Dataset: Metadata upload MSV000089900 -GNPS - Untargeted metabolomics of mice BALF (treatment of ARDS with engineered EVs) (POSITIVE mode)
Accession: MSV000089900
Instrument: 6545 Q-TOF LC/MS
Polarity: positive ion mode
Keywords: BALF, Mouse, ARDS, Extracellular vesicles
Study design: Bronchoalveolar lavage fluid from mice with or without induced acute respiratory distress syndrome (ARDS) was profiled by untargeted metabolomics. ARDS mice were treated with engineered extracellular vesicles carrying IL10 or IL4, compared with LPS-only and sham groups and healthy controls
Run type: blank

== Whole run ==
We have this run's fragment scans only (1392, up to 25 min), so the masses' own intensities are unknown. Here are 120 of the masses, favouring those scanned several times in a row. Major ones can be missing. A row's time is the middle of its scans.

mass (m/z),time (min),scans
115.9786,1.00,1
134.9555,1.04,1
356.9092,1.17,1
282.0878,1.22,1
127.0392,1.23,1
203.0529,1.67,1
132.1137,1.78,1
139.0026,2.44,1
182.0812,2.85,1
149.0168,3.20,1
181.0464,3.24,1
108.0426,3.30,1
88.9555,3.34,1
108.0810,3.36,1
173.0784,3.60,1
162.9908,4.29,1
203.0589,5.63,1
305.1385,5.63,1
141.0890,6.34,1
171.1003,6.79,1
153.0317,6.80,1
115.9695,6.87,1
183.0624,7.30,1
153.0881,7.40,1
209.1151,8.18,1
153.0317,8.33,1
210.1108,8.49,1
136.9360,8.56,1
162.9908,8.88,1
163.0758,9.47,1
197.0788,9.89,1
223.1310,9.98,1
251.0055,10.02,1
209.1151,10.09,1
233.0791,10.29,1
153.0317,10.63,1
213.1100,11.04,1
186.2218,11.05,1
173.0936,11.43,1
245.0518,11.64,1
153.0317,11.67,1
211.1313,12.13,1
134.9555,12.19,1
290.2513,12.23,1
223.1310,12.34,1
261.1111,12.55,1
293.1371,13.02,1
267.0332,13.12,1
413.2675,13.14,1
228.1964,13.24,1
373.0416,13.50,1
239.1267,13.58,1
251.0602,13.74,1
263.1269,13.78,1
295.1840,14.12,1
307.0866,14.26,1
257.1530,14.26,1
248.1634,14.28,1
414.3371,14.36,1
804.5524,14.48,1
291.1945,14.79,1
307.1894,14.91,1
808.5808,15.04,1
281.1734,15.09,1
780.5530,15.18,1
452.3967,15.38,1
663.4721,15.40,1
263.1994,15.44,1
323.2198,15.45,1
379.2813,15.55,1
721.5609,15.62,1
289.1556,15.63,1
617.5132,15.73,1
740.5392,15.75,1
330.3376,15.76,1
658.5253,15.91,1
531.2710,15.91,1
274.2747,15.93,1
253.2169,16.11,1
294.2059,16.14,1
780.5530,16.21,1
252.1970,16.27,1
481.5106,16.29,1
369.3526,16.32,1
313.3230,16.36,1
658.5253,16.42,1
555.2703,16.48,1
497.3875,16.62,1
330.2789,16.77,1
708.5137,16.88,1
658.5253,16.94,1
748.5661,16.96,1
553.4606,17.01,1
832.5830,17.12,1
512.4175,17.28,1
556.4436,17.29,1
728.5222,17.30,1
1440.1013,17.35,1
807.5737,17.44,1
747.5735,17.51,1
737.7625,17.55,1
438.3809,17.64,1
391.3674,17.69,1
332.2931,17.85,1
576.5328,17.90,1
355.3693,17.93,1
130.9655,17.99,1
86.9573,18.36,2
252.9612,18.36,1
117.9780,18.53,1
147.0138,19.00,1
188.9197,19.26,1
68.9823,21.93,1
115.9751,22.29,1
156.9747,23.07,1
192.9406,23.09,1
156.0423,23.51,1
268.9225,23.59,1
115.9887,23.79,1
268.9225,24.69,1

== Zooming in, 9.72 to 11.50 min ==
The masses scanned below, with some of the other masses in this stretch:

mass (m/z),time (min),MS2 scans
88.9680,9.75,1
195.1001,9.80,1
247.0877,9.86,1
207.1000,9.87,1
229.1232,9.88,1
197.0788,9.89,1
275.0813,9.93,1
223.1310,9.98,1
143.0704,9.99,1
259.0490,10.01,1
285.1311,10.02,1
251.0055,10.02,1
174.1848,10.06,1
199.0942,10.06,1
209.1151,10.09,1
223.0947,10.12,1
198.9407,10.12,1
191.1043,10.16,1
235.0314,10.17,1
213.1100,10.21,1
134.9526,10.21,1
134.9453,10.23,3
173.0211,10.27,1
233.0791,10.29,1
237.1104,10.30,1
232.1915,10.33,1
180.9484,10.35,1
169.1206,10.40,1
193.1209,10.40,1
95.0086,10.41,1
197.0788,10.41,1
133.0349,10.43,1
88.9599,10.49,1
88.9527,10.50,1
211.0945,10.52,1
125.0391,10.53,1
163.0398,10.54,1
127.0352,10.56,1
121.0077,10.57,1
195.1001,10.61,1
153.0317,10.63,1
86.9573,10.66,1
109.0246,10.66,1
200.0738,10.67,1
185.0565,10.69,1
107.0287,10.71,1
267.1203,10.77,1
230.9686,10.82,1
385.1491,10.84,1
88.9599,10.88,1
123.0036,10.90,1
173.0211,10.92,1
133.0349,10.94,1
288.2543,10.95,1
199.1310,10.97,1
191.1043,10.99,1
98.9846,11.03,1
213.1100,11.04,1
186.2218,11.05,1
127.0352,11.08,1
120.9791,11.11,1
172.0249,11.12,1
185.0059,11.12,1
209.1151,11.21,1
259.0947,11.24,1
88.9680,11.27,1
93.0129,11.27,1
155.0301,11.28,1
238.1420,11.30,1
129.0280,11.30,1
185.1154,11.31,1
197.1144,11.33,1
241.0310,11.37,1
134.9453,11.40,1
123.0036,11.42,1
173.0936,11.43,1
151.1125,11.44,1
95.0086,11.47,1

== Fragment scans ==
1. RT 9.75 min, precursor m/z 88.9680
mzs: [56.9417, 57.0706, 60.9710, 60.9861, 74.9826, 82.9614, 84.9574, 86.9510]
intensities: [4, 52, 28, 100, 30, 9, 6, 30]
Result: Reads as inorganic or metal-containing ion. Estimated probability 0.80.

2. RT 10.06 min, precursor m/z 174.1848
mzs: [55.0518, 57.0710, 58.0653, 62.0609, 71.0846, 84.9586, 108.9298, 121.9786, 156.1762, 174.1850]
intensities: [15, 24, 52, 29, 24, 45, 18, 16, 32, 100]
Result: Likely formula C10H23NO ([M+H]+, ion C10H24NO+).

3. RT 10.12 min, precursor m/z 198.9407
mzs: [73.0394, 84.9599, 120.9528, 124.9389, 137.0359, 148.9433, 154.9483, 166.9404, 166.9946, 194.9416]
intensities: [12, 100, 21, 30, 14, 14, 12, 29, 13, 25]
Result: Neutral losses: C2H2O3 to 124.9389.

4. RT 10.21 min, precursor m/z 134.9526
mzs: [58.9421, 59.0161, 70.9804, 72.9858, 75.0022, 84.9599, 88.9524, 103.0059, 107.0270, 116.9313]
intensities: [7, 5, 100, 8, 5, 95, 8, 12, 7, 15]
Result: Reads as inorganic or metal-containing ion. Estimated probability 0.80.

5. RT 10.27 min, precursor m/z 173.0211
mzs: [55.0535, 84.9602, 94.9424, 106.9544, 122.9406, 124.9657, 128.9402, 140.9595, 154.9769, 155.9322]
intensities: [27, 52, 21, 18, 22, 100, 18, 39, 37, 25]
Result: Unassigned.

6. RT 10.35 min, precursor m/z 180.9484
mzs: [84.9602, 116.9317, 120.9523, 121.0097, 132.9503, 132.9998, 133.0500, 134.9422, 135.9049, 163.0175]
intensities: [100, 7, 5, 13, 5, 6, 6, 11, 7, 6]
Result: Reads as inorganic or metal-containing ion. Estimated probability 0.80.

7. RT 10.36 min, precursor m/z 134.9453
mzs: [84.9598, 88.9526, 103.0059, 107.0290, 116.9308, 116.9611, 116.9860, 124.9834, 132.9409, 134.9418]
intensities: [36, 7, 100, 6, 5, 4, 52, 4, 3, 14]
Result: Reads as inorganic or metal-containing ion. Estimated probability 0.80.

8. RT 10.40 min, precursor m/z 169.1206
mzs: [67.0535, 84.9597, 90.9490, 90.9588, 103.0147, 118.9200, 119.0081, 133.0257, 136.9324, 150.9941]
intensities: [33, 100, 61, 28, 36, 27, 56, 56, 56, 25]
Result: Not annotated.

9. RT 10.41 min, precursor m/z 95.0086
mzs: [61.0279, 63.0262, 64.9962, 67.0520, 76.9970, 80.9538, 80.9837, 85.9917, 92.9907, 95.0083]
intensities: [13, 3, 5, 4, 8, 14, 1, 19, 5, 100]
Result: Neutral losses: H2O to 76.9970.

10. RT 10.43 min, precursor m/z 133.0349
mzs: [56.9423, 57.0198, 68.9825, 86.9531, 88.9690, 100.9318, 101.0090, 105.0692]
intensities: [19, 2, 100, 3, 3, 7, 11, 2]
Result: Reads as magnesium adduct ion (MgC3H9O4+). Estimated probability 0.74.

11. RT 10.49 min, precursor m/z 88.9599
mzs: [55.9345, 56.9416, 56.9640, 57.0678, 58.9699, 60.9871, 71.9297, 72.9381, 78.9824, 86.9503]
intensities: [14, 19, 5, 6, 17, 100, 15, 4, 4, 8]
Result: Reads as inorganic or metal-containing ion. Estimated probability 0.80.

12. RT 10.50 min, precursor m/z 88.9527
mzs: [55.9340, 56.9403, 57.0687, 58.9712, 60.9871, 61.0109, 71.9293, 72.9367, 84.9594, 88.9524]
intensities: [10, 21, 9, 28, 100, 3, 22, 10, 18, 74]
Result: Reads as inorganic or metal-containing ion. Estimated probability 0.80.

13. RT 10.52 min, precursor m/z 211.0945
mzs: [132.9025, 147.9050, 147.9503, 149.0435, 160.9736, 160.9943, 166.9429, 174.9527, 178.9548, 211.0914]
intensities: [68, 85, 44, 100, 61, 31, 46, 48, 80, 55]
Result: Composition C9H16NaO4+; not identified further. This ion alone may not settle the call. Some main peaks are unassigned, so the spectrum may be mixed.

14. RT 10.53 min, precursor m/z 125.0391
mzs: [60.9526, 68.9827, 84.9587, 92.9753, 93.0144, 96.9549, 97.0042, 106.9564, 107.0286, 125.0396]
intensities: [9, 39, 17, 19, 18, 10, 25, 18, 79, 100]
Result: Reads as aluminium adduct ion (AlC2H10O4+). Estimated probability 0.79.

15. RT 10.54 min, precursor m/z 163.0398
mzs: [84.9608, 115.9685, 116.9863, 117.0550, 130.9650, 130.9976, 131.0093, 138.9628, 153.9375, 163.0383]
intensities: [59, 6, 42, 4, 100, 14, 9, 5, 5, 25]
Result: Reads as inorganic or metal-containing ion. Estimated probability 0.80.

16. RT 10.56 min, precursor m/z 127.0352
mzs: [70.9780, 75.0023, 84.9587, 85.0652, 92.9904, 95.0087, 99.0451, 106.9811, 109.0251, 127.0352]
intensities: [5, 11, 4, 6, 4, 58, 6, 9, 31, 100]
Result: Reads as magnesium adduct ion (MgC3H7N2O2+). This scan alone may not settle the call. Estimated probability 0.68.

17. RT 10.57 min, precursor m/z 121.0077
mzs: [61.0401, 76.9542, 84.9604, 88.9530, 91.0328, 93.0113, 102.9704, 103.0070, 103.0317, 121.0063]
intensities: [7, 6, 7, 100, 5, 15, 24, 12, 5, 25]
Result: Reads as inorganic or metal-containing ion. Estimated probability 0.80.

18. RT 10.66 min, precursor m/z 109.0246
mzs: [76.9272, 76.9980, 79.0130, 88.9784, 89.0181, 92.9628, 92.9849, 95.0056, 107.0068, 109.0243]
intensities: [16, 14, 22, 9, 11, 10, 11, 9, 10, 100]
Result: Neutral losses: HF to 89.0181, CH2O to 79.0130, CH4O to 76.9980.

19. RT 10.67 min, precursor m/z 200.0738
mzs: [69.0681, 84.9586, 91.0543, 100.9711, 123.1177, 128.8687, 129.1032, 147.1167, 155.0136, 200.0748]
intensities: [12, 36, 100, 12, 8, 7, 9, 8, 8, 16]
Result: Composition C9H14NO2S+; not identified further. This scan alone may not settle the call. Estimated probability 0.98.
Peak assignments:
200.0748: C9H14NO2S+ (precursor)
91.0543: C7H7+
69.0681: C5H9+

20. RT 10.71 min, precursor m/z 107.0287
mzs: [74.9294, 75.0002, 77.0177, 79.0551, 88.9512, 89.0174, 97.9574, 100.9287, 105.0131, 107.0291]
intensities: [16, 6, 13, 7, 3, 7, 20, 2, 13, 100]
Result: Neutral losses: H2O to 89.0174, CH2O to 77.0177.

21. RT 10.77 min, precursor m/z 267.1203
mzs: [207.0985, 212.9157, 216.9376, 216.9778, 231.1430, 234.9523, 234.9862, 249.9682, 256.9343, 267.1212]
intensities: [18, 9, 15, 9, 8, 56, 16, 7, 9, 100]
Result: Neutral losses: HCl to 231.1430, C2H4O2 to 207.0985.

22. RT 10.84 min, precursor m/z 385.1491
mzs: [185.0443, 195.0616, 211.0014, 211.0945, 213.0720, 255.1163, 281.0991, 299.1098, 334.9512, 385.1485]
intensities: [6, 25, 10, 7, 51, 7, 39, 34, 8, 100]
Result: [M+Na]+ of C16H26O9, probably CC(O)CC(=O)OC(C)CC(=O)OC(C)CC(=O)OC(C)CC(=O)O. Estimated probability 0.75.
Peak assignments:
385.1485: C16H26NaO9+ (precursor)
213.0720: C8H14NaO5+
195.0616: C8H12NaO4+
Candidates for C16H26O9 [M+Na]+, with the chance of each:
CC(O)CC(=O)OC(C)CC(=O)OC(C)CC(=O)OC(C)CC(=O)O: 75%
none of these: 25%

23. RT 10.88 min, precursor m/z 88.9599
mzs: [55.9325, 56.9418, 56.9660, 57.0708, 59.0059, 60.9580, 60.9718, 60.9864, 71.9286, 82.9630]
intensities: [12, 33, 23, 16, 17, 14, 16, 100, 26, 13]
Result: Reads as inorganic or metal-containing ion. Estimated probability 0.80.

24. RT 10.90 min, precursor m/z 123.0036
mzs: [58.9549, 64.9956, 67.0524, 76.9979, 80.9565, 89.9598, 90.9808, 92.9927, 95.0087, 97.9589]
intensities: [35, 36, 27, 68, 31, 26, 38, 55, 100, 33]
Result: Reads as inorganic or metal-containing ion. This scan alone may not settle the call. Estimated probability 0.77.

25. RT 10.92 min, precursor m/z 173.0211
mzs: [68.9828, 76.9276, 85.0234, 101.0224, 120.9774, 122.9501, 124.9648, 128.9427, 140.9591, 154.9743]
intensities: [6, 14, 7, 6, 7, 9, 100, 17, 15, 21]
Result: Reads as inorganic or metal-containing ion. Estimated probability 0.80.

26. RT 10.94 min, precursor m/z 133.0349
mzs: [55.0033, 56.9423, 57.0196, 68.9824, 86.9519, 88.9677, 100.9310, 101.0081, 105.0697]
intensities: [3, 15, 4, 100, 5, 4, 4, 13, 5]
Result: Reads as magnesium adduct ion (MgC3H9O4+). Estimated probability 0.74.

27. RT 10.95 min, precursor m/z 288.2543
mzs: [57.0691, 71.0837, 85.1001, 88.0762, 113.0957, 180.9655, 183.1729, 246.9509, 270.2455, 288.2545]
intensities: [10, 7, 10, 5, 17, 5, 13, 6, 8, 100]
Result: Composition C16H34NO3+; not identified further. Estimated probability 0.92.
Peak assignments:
288.2545: C16H34NO3+ (precursor)
270.2455: C16H32NO2+
183.1729: C12H23O+
113.0957: C7H13O+
88.0762: C4H10NO+
85.1001: C6H13+
71.0837: C5H11+
57.0691: C4H9+
Candidates, with the chance of each:
Lauryl diethanolamide, CCCCCCCCCCCC(=O)N(CCO)CCO as [M+H]+: 7%
2-keto palmitic acid, CCCCCCCCCCCCCCC(=O)C(=O)O as [M+NH4]+: 3%
N-[2-(2-hydroxyethoxy)ethyl]dodecanamide, CCCCCCCCCCCC(=O)NCCOCCO as [M+H]+: 3%
none of these: 87%

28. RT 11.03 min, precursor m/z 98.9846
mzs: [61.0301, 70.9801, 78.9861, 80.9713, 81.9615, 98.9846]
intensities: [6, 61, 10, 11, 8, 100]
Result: Reads as inorganic or metal-containing ion. Estimated probability 0.80.

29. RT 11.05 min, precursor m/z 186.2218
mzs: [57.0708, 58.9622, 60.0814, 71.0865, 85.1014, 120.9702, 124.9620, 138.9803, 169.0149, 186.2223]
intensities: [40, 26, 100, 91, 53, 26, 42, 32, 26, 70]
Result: Tentative composition C12H28N+.

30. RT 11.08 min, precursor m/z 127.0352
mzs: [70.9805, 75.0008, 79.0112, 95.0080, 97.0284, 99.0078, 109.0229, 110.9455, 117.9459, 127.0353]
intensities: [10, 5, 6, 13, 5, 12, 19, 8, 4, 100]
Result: Reads as magnesium adduct ion (MgC3H7N2O2+). This scan alone may not settle the call. Estimated probability 0.62.

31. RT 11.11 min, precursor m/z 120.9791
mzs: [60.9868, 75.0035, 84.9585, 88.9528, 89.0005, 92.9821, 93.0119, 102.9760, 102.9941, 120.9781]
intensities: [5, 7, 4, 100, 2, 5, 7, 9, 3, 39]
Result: Neutral losses: CH4O to 88.9528. Ranked ion formulas (unconfirmed): C3H5OS2+ 0.08.

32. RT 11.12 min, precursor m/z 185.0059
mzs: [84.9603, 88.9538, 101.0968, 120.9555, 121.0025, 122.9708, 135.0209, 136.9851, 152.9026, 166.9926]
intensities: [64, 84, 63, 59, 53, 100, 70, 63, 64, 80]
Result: No annotation.

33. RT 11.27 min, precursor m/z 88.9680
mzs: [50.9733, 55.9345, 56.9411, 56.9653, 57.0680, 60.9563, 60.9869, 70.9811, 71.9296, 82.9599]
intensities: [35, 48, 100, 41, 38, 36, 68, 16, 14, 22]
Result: Reads as inorganic or metal-containing ion. Estimated probability 0.80.

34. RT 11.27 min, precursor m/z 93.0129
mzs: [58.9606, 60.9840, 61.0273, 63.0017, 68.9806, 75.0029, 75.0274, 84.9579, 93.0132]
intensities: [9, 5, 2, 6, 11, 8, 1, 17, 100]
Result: Neutral losses: H2O to 75.0029, CH2O to 63.0017.

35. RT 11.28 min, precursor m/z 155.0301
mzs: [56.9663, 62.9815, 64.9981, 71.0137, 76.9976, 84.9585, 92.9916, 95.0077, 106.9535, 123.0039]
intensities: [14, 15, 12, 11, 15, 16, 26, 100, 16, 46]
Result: Neutral losses: CH4O to 123.0039, C2H4O2 to 95.0077.

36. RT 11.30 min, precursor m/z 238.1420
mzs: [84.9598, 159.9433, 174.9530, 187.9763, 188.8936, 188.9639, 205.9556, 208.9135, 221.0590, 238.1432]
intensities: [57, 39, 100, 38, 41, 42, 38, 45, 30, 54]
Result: Composition C11H21NNaO3+; not identified further. This ion alone may not settle the call. Some main peaks are unassigned, so the spectrum may be mixed.

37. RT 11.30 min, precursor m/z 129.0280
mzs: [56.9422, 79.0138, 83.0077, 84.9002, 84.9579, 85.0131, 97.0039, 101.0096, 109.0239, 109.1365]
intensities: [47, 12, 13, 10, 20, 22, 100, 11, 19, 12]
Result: Reads as inorganic or metal-containing ion. This scan alone may not settle the call. Estimated probability 0.77.

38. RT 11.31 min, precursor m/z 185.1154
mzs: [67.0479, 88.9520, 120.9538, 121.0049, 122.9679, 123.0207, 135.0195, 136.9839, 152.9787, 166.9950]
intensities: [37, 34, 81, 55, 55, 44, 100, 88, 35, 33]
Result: No confident match or formula.

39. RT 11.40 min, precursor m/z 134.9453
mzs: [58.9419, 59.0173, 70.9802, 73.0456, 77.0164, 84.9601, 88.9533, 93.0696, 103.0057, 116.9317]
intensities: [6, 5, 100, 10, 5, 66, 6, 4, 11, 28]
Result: Reads as inorganic or metal-containing ion. Estimated probability 0.80.

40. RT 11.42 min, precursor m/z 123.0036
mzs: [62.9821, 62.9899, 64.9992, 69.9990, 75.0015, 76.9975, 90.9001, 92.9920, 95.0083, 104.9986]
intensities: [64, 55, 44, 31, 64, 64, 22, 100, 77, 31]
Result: Neutral losses: CO to 95.0083, CH2O to 92.9920, CH2O2 to 76.9975, C2H4O2 to 62.9821.

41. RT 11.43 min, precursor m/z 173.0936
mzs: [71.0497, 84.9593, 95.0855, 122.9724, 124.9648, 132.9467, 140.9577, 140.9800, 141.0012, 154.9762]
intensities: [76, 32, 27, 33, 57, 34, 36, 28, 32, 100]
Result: Composition C10H14NaO+; not identified further. This ion alone may not settle the call. Some main peaks are unassigned, so the spectrum may be mixed.

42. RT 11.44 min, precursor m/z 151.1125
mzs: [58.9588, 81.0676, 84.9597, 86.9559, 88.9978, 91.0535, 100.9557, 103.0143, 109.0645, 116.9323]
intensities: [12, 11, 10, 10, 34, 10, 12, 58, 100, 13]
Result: Likely formula C10H14O ([M+H]+, ion C10H15O+). Some main peaks are unassigned, so the spectrum may be mixed.

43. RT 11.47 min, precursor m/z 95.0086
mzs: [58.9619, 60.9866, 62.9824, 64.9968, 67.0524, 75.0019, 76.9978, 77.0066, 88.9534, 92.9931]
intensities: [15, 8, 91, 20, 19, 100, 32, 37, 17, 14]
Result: Neutral losses: H2O to 76.9978, HF to 75.0019, CH2O to 64.9968, CH4O to 62.9824.

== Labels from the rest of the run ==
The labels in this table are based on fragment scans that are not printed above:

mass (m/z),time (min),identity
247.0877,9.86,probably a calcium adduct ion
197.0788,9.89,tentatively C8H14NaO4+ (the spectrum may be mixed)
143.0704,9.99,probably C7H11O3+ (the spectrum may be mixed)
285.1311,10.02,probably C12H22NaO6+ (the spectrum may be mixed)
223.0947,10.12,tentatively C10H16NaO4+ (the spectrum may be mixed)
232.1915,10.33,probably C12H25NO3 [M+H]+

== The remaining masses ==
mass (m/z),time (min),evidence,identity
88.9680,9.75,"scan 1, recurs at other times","probably an inorganic or metal-containing ion (perhaps background, or a peak's tail)"
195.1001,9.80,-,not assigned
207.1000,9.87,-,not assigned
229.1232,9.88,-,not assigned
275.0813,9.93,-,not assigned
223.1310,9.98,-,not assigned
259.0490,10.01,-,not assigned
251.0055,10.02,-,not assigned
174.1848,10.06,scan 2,probably C10H23NO [M+H]+
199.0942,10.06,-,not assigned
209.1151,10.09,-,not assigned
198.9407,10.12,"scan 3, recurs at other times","not assigned (perhaps background, or a peak's tail)"
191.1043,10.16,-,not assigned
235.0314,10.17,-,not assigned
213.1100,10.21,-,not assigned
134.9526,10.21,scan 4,probably an inorganic or metal-containing ion
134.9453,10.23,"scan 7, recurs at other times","probably an inorganic or metal-containing ion (perhaps background, or a peak's tail)"
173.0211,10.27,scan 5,not assigned
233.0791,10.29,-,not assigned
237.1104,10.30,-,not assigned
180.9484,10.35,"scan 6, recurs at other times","probably an inorganic or metal-containing ion (perhaps background, or a peak's tail)"
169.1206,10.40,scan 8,not assigned
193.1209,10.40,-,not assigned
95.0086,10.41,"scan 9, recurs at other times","not assigned (perhaps background, or a peak's tail)"
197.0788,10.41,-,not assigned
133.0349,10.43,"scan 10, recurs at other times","probably a magnesium adduct ion (perhaps background, or a peak's tail)"
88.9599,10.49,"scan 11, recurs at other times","probably an inorganic or metal-containing ion (perhaps background, or a peak's tail)"
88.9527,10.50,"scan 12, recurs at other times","probably an inorganic or metal-containing ion (perhaps background, or a peak's tail)"
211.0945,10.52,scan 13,probably C9H16NaO4+ (the spectrum may be mixed)
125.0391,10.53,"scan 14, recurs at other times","probably an aluminium adduct ion (perhaps background, or a peak's tail)"
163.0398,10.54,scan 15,probably an inorganic or metal-containing ion
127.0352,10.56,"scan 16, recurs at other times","probably a magnesium adduct ion (perhaps background, or a peak's tail)"
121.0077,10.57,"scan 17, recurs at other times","probably an inorganic or metal-containing ion (perhaps background, or a peak's tail)"
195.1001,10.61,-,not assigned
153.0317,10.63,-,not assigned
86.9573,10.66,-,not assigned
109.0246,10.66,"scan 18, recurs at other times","not assigned (perhaps background, or a peak's tail)"
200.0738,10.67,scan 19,probably C9H14NO2S+
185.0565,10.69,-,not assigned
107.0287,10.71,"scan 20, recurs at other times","not assigned (perhaps background, or a peak's tail)"
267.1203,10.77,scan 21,not assigned
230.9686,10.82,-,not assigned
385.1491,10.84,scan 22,"likely CC(O)CC(=O)OC(C)CC(=O)OC(C)CC(=O)OC(C)CC(=O)O, C16H26O9 [M+Na]+"
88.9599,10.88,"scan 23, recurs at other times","probably an inorganic or metal-containing ion (perhaps background, or a peak's tail)"
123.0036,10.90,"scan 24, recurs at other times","probably an inorganic or metal-containing ion (perhaps background, or a peak's tail)"
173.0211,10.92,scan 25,probably an inorganic or metal-containing ion
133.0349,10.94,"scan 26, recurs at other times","probably a magnesium adduct ion (perhaps background, or a peak's tail)"
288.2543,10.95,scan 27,C16H34NO3+
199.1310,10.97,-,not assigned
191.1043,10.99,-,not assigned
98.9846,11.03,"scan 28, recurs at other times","probably an inorganic or metal-containing ion (perhaps background, or a peak's tail)"
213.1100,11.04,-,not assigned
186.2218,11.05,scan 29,tentatively C12H28N+
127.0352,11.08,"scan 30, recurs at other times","probably a magnesium adduct ion (perhaps background, or a peak's tail)"
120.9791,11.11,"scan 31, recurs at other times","not assigned (perhaps background, or a peak's tail)"
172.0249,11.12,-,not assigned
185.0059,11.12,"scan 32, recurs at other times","not assigned (perhaps background, or a peak's tail)"
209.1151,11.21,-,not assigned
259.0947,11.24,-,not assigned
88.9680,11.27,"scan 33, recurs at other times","probably an inorganic or metal-containing ion (perhaps background, or a peak's tail)"
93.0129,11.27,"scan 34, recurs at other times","not assigned (perhaps background, or a peak's tail)"
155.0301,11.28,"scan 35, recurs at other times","not assigned (perhaps background, or a peak's tail)"
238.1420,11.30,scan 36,probably C11H21NNaO3+ (the spectrum may be mixed)
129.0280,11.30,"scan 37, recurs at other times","probably an inorganic or metal-containing ion (perhaps background, or a peak's tail)"
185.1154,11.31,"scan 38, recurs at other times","not assigned (perhaps background, or a peak's tail)"
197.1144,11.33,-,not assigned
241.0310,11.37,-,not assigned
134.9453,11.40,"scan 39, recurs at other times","probably an inorganic or metal-containing ion (perhaps background, or a peak's tail)"
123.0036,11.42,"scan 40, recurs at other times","not assigned (perhaps background, or a peak's tail)"
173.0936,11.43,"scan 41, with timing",probably [M+Na]+ of the molecule that gives 151.1125 (C10H14O)
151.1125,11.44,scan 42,probably C10H14O [M+H]+ (the spectrum may be mixed)
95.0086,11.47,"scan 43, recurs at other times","not assigned (perhaps background, or a peak's tail)"

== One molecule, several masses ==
- At 11.44 min, 2 masses probably come from one molecule, C10H14O: 151.1125 [M+H]+ and 173.0936 [M+Na]+.